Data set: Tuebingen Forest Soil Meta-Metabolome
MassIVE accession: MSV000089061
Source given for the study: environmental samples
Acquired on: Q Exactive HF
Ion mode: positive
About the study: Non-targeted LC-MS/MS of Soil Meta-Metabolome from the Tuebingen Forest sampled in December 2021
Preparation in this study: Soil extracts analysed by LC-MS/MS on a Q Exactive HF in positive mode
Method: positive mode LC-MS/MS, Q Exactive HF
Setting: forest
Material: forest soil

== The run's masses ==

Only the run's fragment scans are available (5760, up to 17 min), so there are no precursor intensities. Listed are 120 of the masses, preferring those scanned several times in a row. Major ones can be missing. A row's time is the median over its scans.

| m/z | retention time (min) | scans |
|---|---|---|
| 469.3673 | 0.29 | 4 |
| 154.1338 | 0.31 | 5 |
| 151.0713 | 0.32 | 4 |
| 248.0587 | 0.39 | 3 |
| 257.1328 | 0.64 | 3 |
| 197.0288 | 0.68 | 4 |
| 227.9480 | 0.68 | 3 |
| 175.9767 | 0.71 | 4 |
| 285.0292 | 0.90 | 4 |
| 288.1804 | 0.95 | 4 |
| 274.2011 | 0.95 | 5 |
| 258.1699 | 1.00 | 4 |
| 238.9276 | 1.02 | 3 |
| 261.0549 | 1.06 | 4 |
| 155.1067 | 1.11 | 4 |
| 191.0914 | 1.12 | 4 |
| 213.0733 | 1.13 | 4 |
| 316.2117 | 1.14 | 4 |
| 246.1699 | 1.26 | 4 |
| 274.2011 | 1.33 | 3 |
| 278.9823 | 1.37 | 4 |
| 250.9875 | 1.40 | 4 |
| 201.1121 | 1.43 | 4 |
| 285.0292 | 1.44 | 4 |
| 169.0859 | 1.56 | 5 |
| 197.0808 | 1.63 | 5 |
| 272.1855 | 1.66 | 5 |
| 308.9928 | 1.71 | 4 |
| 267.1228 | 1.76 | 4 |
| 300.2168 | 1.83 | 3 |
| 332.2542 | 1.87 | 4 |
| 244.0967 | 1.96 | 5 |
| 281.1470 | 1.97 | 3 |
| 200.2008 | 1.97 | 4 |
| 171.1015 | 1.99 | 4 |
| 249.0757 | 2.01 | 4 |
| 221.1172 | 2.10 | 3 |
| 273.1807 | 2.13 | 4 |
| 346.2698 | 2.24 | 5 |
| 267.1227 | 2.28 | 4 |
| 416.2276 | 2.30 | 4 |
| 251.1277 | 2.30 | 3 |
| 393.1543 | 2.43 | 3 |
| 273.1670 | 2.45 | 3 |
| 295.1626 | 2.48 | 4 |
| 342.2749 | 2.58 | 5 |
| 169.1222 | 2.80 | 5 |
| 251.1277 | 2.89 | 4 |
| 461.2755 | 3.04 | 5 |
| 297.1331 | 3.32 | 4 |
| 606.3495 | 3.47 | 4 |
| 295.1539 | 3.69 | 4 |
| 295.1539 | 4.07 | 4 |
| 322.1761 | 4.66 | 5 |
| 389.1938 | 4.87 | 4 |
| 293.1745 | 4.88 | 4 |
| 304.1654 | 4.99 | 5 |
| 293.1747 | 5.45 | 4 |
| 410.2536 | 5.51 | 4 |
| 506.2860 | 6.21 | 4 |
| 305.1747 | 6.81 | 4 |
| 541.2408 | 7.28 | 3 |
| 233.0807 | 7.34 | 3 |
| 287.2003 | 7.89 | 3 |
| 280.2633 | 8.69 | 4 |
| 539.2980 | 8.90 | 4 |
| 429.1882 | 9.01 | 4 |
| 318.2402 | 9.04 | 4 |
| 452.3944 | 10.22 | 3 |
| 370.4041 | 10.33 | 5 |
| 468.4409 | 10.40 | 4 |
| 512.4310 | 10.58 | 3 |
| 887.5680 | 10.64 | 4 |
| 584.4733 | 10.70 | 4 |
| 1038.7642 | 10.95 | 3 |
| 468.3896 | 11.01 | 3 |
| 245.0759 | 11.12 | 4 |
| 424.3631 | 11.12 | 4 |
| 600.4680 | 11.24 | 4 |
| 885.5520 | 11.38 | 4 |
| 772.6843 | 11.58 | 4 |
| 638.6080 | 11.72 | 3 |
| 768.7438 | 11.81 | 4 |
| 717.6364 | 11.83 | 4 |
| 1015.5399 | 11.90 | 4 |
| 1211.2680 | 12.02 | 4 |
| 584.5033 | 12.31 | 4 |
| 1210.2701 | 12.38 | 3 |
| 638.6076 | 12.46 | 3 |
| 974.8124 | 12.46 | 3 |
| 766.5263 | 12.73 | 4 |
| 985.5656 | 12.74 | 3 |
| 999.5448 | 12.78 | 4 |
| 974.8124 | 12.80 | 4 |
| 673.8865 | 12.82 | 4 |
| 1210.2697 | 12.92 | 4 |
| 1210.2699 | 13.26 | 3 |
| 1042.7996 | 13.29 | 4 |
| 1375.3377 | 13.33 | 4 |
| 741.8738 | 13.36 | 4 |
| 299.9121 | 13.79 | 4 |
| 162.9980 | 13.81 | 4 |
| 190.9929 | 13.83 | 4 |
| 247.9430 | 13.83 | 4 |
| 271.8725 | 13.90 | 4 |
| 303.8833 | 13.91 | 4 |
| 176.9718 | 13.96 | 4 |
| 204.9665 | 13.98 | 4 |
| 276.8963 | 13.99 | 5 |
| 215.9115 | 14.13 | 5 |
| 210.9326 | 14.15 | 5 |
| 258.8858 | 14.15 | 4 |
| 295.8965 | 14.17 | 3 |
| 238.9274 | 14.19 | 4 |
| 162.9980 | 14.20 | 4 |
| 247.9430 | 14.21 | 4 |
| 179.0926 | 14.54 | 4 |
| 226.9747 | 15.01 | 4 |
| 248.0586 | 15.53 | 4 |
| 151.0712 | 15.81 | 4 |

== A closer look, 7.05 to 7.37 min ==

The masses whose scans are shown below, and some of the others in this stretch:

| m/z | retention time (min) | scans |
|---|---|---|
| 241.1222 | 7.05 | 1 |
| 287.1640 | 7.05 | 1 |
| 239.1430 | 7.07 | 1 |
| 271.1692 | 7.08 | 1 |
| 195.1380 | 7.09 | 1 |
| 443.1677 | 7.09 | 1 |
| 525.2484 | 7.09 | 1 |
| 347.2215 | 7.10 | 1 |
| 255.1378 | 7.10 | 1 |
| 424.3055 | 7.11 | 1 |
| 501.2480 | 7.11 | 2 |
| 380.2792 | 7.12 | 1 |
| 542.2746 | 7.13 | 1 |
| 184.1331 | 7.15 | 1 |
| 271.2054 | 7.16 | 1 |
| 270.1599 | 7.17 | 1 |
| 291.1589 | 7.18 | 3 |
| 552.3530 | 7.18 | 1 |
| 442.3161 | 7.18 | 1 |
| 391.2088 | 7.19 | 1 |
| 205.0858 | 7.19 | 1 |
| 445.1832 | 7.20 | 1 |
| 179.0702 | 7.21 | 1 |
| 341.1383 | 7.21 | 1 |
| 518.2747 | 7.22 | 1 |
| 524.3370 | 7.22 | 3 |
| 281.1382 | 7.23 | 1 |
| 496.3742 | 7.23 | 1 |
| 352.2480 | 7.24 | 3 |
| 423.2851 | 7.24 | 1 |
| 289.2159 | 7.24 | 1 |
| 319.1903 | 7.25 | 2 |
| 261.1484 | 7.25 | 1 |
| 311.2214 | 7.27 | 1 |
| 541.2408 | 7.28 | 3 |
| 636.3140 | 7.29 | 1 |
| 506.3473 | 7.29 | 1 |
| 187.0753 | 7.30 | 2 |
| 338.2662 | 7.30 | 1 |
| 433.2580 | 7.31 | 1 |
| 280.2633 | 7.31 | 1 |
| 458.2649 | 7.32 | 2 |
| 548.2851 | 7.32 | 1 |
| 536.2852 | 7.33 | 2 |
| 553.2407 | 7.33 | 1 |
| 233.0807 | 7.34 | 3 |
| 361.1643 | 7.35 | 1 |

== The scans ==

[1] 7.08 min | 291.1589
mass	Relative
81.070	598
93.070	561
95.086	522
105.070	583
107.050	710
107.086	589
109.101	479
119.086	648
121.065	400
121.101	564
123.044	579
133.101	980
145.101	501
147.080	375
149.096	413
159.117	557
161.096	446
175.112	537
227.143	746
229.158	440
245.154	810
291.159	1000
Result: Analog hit: 7alpha-Hydroxydehydrocostus lactone | C=C1CCC2(O)C(=C)C(=O)OC2C2C(=C)CCC12 | [M+H]+ | delta +44.0262 | +C2H4O. (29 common, 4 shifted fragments) Formula C17H22O4, [M+H]+. The scaffold is a hypothesis.
Annotated peaks:
  81.070 = C6H9+
  93.070 = C7H9+
  95.086 = C7H11+
  105.070 = C8H9+
  107.086 = C8H11+
  109.101 = C8H13+
  119.086 = C9H11+
  121.065 = C8H9O+
  161.096 = C11H13O+
  175.112 = C12H15O+
  227.143 = C16H19O+ loss of CH2O2 + H2O
  245.154 = C16H21O2+ loss of CH2O2
  291.159 = precursor

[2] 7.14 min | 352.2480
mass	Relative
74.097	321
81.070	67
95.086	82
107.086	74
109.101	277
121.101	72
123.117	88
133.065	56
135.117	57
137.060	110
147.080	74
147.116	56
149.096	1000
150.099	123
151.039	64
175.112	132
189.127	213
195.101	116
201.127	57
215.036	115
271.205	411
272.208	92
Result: The ion is C20H34NO4+. (p = 1.00). Likely class: Prenol lipids.
Annotated peaks:
  81.070 = C6H9+
  95.086 = C7H11+
  107.086 = C8H11+
  109.101 = C8H13+
  123.117 = C9H15+
  133.065 = C9H9O+
  135.117 = C10H15+
  137.060 = C8H9O2+
  147.116 = C11H15+
  151.039 = C8H7O3+
  175.112 = C12H15O+
  189.127 = C13H17O+
  195.101 = C11H15O3+
  271.205 = C19H27O+

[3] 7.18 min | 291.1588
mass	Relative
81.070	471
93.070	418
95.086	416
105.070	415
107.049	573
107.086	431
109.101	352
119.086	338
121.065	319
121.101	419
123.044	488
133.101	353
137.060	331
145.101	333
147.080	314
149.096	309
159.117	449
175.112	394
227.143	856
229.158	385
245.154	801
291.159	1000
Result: The ion is C17H23O4+. (p = 0.99).
Annotated peaks:
  81.070 = C6H9+
  93.070 = C7H9+
  95.086 = C7H11+
  105.070 = C8H9+
  107.049 = C7H7O+
  107.086 = C8H11+
  109.101 = C8H13+
  119.086 = C9H11+
  121.065 = C8H9O+
  123.044 = C7H7O2+
  137.060 = C8H9O2+
  175.112 = C12H15O+
  227.143 = C16H19O+ loss of CH2O2 + H2O
  229.158 = C16H21O+ loss of CH2O3
  245.154 = C16H21O2+ loss of CH2O2
  291.159 = precursor

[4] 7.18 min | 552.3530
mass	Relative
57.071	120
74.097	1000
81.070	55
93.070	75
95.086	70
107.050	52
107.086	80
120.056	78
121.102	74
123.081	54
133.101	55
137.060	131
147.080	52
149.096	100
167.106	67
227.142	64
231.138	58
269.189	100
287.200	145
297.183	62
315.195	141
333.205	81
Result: Ion formula probably C30H50NO8+. (p = 0.82).
Annotated peaks:
  57.071 = C4H9+
  74.097 = C4H12N+
  81.070 = C6H9+
  93.070 = C7H9+
  95.086 = C7H11+
  107.050 = C7H7O+
  107.086 = C8H11+
  137.060 = C8H9O2+
  167.106 = C10H15O2+
  231.138 = C15H19O2+

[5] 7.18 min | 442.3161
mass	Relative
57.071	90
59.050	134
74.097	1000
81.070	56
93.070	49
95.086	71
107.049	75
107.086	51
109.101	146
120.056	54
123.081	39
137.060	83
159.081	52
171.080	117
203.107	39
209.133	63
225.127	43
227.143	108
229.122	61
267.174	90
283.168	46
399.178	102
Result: Ion formula probably C24H44NO6+. (p = 0.81).
Annotated peaks:
  57.071 = C4H9+
  59.050 = C3H7O+
  74.097 = C4H12N+
  81.070 = C6H9+
  93.070 = C7H9+
  95.086 = C7H11+
  107.049 = C7H7O+
  107.086 = C8H11+
  109.101 = C8H13+
  137.060 = C8H9O2+
  159.081 = C11H11O+
  171.080 = C12H11O+
  209.133 = C16H17+
  225.127 = C16H17O+
  227.143 = C16H19O+
  229.122 = C15H17O2+

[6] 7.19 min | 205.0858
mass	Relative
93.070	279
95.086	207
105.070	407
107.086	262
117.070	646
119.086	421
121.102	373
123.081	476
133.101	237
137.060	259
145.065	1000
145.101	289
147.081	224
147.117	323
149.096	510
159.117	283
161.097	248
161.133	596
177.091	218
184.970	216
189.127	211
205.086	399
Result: The ion is C12H13O3+. (p = 1.00).
Annotated peaks:
  93.070 = C7H9+
  105.070 = C8H9+
  107.086 = C8H11+ loss of C4H2O3
  117.070 = C9H9+ loss of C3H4O3
  119.086 = C9H11+ loss of C3H2O3
  137.060 = C8H9O2+ loss of C4H4O
  145.065 = C10H9O+ loss of C2H4O2
  161.097 = C11H13O+ loss of CO2
  177.091 = C11H13O2+ loss of CO
  205.086 = precursor

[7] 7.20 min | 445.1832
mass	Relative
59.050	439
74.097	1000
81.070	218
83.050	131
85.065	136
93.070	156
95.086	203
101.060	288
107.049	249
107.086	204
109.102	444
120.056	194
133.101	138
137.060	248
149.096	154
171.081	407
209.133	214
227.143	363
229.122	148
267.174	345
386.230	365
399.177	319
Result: Ion formula probably C22H30NaO8+. (p = 0.75).
Annotated peaks:
  59.050 = C3H7O+
  81.070 = C6H9+
  83.050 = C5H7O+
  85.065 = C5H9O+
  93.070 = C7H9+
  95.086 = C7H11+
  101.060 = C5H9O2+
  107.049 = C7H7O+
  107.086 = C8H11+
  109.102 = C8H13+
  137.060 = C8H9O2+
  171.081 = C12H11O+
  209.133 = C16H17+
  227.143 = C16H19O+
  229.122 = C15H17O2+
  267.174 = C19H23O+

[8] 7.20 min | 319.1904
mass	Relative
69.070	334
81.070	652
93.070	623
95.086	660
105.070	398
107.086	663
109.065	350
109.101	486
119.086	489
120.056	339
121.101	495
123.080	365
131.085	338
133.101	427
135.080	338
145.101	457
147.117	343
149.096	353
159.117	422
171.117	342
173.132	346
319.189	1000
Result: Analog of 7-ethenyl-1,4a,7-trimethyl-6-oxo-2,3,4,8,8a,9,10,10a-octahydrophenanthrene-1-carboxylic acid (C=CC1(C)CC2CCC3C(C)(C(=O)O)CCCC3(C)C2=CC1=O); mass difference +1.9793, +O -CH2. 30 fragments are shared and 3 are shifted. Formula C19H26O4, [M+H]+. The link is tentative.
Annotated peaks:
  69.070 = C5H9+
  81.070 = C6H9+
  93.070 = C7H9+
  95.086 = C7H11+
  105.070 = C8H9+
  107.086 = C8H11+
  109.065 = C7H9O+
  109.101 = C8H13+
  119.086 = C9H11+
  147.117 = C11H15+
  171.117 = C13H15+
  173.132 = C13H17+
  319.189 = precursor

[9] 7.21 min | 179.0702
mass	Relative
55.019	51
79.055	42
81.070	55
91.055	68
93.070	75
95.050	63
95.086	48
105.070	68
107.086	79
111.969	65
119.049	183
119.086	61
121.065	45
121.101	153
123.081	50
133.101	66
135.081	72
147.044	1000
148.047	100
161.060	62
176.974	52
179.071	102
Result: The ion is C10H11O3+. (p = 1.00).
Annotated peaks:
  55.019 = C3H3O+
  79.055 = C6H7+
  81.070 = C6H9+ loss of C4H2O3
  91.055 = C7H7+ loss of C3H4O3
  93.070 = C7H9+ loss of C3H2O3
  95.050 = C6H7O+ loss of C4H4O2
  95.086 = C7H11+ loss of C3O3
  105.070 = C8H9+ loss of C2H2O3
  107.086 = C8H11+ loss of C2O3
  119.049 = C8H7O+ loss of C2H4O2
  121.065 = C8H9O+ loss of C2H2O2
  147.044 = C9H7O2+ loss of CH4O
  161.060 = C10H9O2+ loss of H2O
  179.071 = precursor

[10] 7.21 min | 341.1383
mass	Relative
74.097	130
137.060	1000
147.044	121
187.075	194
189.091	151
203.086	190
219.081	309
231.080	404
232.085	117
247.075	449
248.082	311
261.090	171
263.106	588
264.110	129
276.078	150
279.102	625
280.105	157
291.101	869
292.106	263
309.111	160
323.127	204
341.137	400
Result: The ion is C20H21O5+. (p = 1.00).
Annotated peaks:
  137.060 = C8H9O2+
  147.044 = C9H7O2+
  187.075 = C12H11O2+
  189.091 = C12H13O2+
  203.086 = C16H11+
  219.081 = C16H11O+
  231.080 = C17H11O+
  247.075 = C17H11O2+
  263.106 = C18H15O2+ loss of C2H6O3
  276.078 = C18H12O3+•
  279.102 = C18H15O3+ loss of C2H6O2
  291.101 = C19H15O3+
  341.137 = precursor

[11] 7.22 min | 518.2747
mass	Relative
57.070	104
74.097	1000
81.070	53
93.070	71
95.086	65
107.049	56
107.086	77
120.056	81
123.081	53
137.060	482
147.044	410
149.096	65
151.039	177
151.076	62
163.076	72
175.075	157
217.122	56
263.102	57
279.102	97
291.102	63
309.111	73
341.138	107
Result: Ion formula probably C28H40NO8+. (p = 0.59).
Annotated peaks:
  57.070 = C4H9+
  81.070 = C6H9+
  93.070 = C7H9+
  95.086 = C7H11+
  107.049 = C7H7O+
  107.086 = C8H11+
  137.060 = C8H9O2+
  147.044 = C9H7O2+
  151.039 = C8H7O3+
  151.076 = C9H11O2+
  163.076 = C10H11O2+
  175.075 = C11H11O2+
  217.122 = C14H17O2+
  279.102 = C18H15O3+

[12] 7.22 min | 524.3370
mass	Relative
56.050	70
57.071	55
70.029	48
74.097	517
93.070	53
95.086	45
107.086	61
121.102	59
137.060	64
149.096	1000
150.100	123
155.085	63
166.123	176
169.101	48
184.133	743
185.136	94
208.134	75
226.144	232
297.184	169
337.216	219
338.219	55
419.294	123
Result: Small ions: 166.123 C10H16NO+, 155.085 C12H11+, 107.086 C8H11+, 93.070 C7H9+, 74.097 C4H12N+, 57.071 C4H9+.

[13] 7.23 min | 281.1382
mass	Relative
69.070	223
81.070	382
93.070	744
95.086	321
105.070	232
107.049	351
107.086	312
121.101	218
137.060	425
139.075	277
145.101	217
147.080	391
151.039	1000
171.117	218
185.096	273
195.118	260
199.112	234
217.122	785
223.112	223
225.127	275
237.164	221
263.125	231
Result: Ion C15H21O5+, likely [M+H]+ of C15H20O5; structure open. (p = 0.92).
Annotated peaks:
  69.070 = C5H9+
  81.070 = C6H9+
  93.070 = C7H9+
  95.086 = C7H11+
  105.070 = C8H9+
  107.049 = C7H7O+
  107.086 = C8H11+
  137.060 = C8H9O2+
  139.075 = C8H11O2+
  151.039 = C8H7O3+
  171.117 = C13H15+
  185.096 = C13H13O+
  199.112 = C14H15O+
  217.122 = C14H17O2+ loss of CH2O2 + H2O

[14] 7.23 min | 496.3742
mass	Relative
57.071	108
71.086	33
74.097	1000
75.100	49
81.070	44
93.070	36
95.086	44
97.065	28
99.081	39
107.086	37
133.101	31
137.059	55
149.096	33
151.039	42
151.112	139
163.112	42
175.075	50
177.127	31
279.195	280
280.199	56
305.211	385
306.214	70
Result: Ion formula probably C27H50N3O5+. (p = 0.54).
Annotated peaks:
  57.071 = C4H9+
  74.097 = C4H12N+
  81.070 = C6H9+
  95.086 = C7H11+
  137.059 = C8H9O2+
  151.039 = C8H7O3+
  151.112 = C10H15O+
  163.112 = C11H15O+
  175.075 = C11H11O2+
  279.195 = C17H27O3+
  305.211 = C19H29O3+

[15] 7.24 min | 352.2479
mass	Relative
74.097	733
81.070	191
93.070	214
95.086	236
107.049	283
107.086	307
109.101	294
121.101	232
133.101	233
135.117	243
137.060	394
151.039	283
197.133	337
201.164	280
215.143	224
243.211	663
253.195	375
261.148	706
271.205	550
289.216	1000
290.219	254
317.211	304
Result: The ion is C20H34NO4+. (p = 1.00).
Annotated peaks:
  81.070 = C6H9+
  93.070 = C7H9+
  95.086 = C7H11+
  107.049 = C7H7O+
  107.086 = C8H11+
  109.101 = C8H13+
  135.117 = C10H15+
  137.060 = C8H9O2+
  151.039 = C8H7O3+
  201.164 = C15H21+
  243.211 = C18H27+
  253.195 = C19H25+
  271.205 = C19H27O+
  289.216 = C19H29O2+ loss of CH5NO2

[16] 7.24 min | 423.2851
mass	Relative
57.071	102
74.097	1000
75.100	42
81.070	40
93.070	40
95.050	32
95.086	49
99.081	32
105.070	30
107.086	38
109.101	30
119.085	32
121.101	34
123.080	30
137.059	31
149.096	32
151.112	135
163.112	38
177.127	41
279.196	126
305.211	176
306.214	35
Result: Ion formula probably C23H39N2O5+. (p = 0.66).
Annotated peaks:
  57.071 = C4H9+
  74.097 = C4H12N+
  81.070 = C6H9+
  93.070 = C7H9+
  95.086 = C7H11+
  151.112 = C10H15O+
  177.127 = C12H17O+
  279.196 = C17H27O3+
  305.211 = C19H29O3+

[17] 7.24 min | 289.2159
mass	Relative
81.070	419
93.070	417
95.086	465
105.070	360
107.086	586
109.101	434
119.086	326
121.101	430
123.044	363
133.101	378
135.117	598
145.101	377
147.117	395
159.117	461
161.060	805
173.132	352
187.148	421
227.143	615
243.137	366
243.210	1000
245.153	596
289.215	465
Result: The ion is C19H29O2+. (p = 1.00).
Annotated peaks:
  81.070 = C6H9+
  93.070 = C7H9+
  95.086 = C7H11+
  105.070 = C8H9+
  107.086 = C8H11+
  109.101 = C8H13+
  119.086 = C9H11+
  123.044 = C7H7O2+
  135.117 = C10H15+
  147.117 = C11H15+
  161.060 = C10H9O2+
  173.132 = C13H17+
  187.148 = C14H19+
  227.143 = C16H19O+
  289.215 = precursor

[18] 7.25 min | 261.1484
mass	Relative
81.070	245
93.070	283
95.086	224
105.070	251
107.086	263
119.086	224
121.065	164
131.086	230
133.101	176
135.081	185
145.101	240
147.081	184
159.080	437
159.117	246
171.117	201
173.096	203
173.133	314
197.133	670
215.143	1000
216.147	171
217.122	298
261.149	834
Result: The ion is C16H21O3+. (p = 1.00).
Annotated peaks:
  81.070 = C6H9+
  93.070 = C7H9+
  95.086 = C7H11+
  105.070 = C8H9+
  107.086 = C8H11+
  119.086 = C9H11+
  121.065 = C8H9O+
  159.080 = C11H11O+
  171.117 = C13H15+ loss of C3H6O3
  173.096 = C12H13O+ loss of C4H8O2
  173.133 = C13H17+ loss of C3H4O3
  197.133 = C15H17+ loss of CH2O2 + H2O
  215.143 = C15H19O+ loss of CH2O2
  217.122 = C14H17O2+ loss of C2H4O
  261.149 = precursor

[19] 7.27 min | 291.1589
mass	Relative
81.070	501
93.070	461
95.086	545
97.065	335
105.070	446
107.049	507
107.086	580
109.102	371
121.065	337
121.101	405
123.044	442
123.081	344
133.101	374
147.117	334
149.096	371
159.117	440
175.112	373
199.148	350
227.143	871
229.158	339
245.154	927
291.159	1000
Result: The ion is C17H23O4+. (p = 0.99).
Annotated peaks:
  81.070 = C6H9+
  93.070 = C7H9+
  95.086 = C7H11+
  97.065 = C6H9O+
  105.070 = C8H9+
  107.049 = C7H7O+
  107.086 = C8H11+
  109.102 = C8H13+
  121.065 = C8H9O+
  123.044 = C7H7O2+
  147.117 = C11H15+
  175.112 = C12H15O+
  199.148 = C15H19+ loss of C2H4O4
  227.143 = C16H19O+ loss of CH2O2 + H2O
  229.158 = C16H21O+ loss of CH2O3
  245.154 = C16H21O2+ loss of CH2O2
  291.159 = precursor

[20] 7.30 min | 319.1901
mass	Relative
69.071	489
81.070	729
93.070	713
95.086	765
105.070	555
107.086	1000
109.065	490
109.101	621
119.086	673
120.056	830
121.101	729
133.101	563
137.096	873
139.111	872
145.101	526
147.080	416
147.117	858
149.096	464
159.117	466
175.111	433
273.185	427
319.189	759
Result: The ion is C19H27O4+. (p = 0.99).
Annotated peaks:
  69.071 = C5H9+
  81.070 = C6H9+
  93.070 = C7H9+
  95.086 = C7H11+
  105.070 = C8H9+
  107.086 = C8H11+
  109.065 = C7H9O+
  109.101 = C8H13+
  119.086 = C9H11+
  137.096 = C9H13O+
  139.111 = C9H15O+
  147.117 = C11H15+
  175.111 = C12H15O+
  273.185 = C18H25O2+ loss of CH2O2
  319.189 = precursor

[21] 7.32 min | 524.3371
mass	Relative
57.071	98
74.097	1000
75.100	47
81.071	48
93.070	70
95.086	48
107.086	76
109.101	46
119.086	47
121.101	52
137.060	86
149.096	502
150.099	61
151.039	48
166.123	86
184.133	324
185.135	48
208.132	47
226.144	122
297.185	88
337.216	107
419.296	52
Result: Formula candidates: C32H46NO5+ 0.86. If C32H46NO5+: assigned ions: 419.296 C29H39O2+, 337.216 C23H29O2+, 297.185 C20H25O2+, 226.144 C12H20NO3+, 184.133 C10H18NO2+, 166.123 C10H16NO+, 151.039 C8H7O3+, 137.060 C8H9O2+, 119.086 C9H11+, 109.101 C8H13+, 107.086 C8H11+, 95.086 C7H11+, 93.070 C7H9+, 81.071 C6H9+, 74.097 C4H12N+, 57.071 C4H9+.

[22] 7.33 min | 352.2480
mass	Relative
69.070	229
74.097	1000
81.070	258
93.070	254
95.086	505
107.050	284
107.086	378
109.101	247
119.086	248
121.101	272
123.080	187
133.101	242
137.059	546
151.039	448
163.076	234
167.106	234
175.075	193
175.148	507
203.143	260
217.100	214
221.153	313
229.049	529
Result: The ion is C20H34NO4+. (p = 0.99).
Annotated peaks:
  69.070 = C5H9+
  81.070 = C6H9+
  93.070 = C7H9+
  95.086 = C7H11+
  107.050 = C7H7O+
  107.086 = C8H11+
  109.101 = C8H13+
  119.086 = C9H11+
  137.059 = C8H9O2+
  151.039 = C8H7O3+
  163.076 = C10H11O2+
  167.106 = C10H15O2+
  175.075 = C11H11O2+
  175.148 = C13H19+
  203.143 = C14H19O+
  221.153 = C14H21O2+

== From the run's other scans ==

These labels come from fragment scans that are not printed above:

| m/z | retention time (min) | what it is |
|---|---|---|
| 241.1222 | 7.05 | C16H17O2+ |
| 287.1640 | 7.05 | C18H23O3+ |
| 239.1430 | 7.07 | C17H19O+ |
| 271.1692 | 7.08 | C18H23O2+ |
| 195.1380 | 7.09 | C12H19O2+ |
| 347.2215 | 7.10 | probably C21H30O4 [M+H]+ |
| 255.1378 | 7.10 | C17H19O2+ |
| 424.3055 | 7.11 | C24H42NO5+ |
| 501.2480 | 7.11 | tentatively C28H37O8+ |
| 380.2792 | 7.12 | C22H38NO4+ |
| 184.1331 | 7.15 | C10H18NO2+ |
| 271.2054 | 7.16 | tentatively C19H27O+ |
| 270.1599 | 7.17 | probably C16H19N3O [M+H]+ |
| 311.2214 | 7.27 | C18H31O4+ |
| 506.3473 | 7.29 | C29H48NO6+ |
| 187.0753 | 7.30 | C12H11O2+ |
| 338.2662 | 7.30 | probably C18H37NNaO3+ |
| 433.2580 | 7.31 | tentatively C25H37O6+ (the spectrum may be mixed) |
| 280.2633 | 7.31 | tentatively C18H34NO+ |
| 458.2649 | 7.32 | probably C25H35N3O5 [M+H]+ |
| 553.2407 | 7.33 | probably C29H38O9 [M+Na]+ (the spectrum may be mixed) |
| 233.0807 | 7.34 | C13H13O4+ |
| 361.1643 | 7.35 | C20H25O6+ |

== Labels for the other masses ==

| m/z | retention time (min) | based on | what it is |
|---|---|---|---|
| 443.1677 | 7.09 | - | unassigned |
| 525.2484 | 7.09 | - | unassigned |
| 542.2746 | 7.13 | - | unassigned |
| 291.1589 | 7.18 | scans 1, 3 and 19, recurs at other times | probably C17H22O4 [M+H]+ (perhaps background, or a peak's tail) |
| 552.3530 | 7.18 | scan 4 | tentatively C30H50NO8+ |
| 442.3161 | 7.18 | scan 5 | tentatively C24H44NO6+ |
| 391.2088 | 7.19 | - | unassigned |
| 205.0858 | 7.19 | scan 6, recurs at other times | C12H13O3+ (perhaps background, or a peak's tail) |
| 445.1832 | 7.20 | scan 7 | tentatively C22H30NaO8+ |
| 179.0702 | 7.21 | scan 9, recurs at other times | C10H11O3+ (perhaps background, or a peak's tail) |
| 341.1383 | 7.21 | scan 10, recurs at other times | C20H21O5+ (perhaps background, or a peak's tail) |
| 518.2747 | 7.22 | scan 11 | tentatively C28H40NO8+ |
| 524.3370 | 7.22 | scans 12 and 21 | unassigned |
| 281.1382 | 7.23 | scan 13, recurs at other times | probably C15H20O5 [M+H]+ (perhaps background, or a peak's tail) |
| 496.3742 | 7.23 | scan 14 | tentatively C27H50N3O5+ |
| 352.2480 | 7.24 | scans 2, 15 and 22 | C20H34NO4+ |
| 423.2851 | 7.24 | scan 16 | tentatively C23H39N2O5+ |
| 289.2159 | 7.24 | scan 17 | C19H29O2+ |
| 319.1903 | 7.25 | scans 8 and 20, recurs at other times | probably C19H26O4 [M+H]+ (perhaps background, or a peak's tail) |
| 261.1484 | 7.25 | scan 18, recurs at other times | C16H21O3+ (perhaps background, or a peak's tail) |
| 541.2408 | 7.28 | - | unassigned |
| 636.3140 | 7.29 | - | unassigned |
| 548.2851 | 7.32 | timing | probably [M+NH4]+ of the molecule that gives 553.2407 (C29H38O9) |
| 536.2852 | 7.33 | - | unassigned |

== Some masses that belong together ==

- At 7.33 min, 2 masses probably come from one molecule, C29H38O9: 553.2407 [M+Na]+ and 548.2851 [M+NH4]+.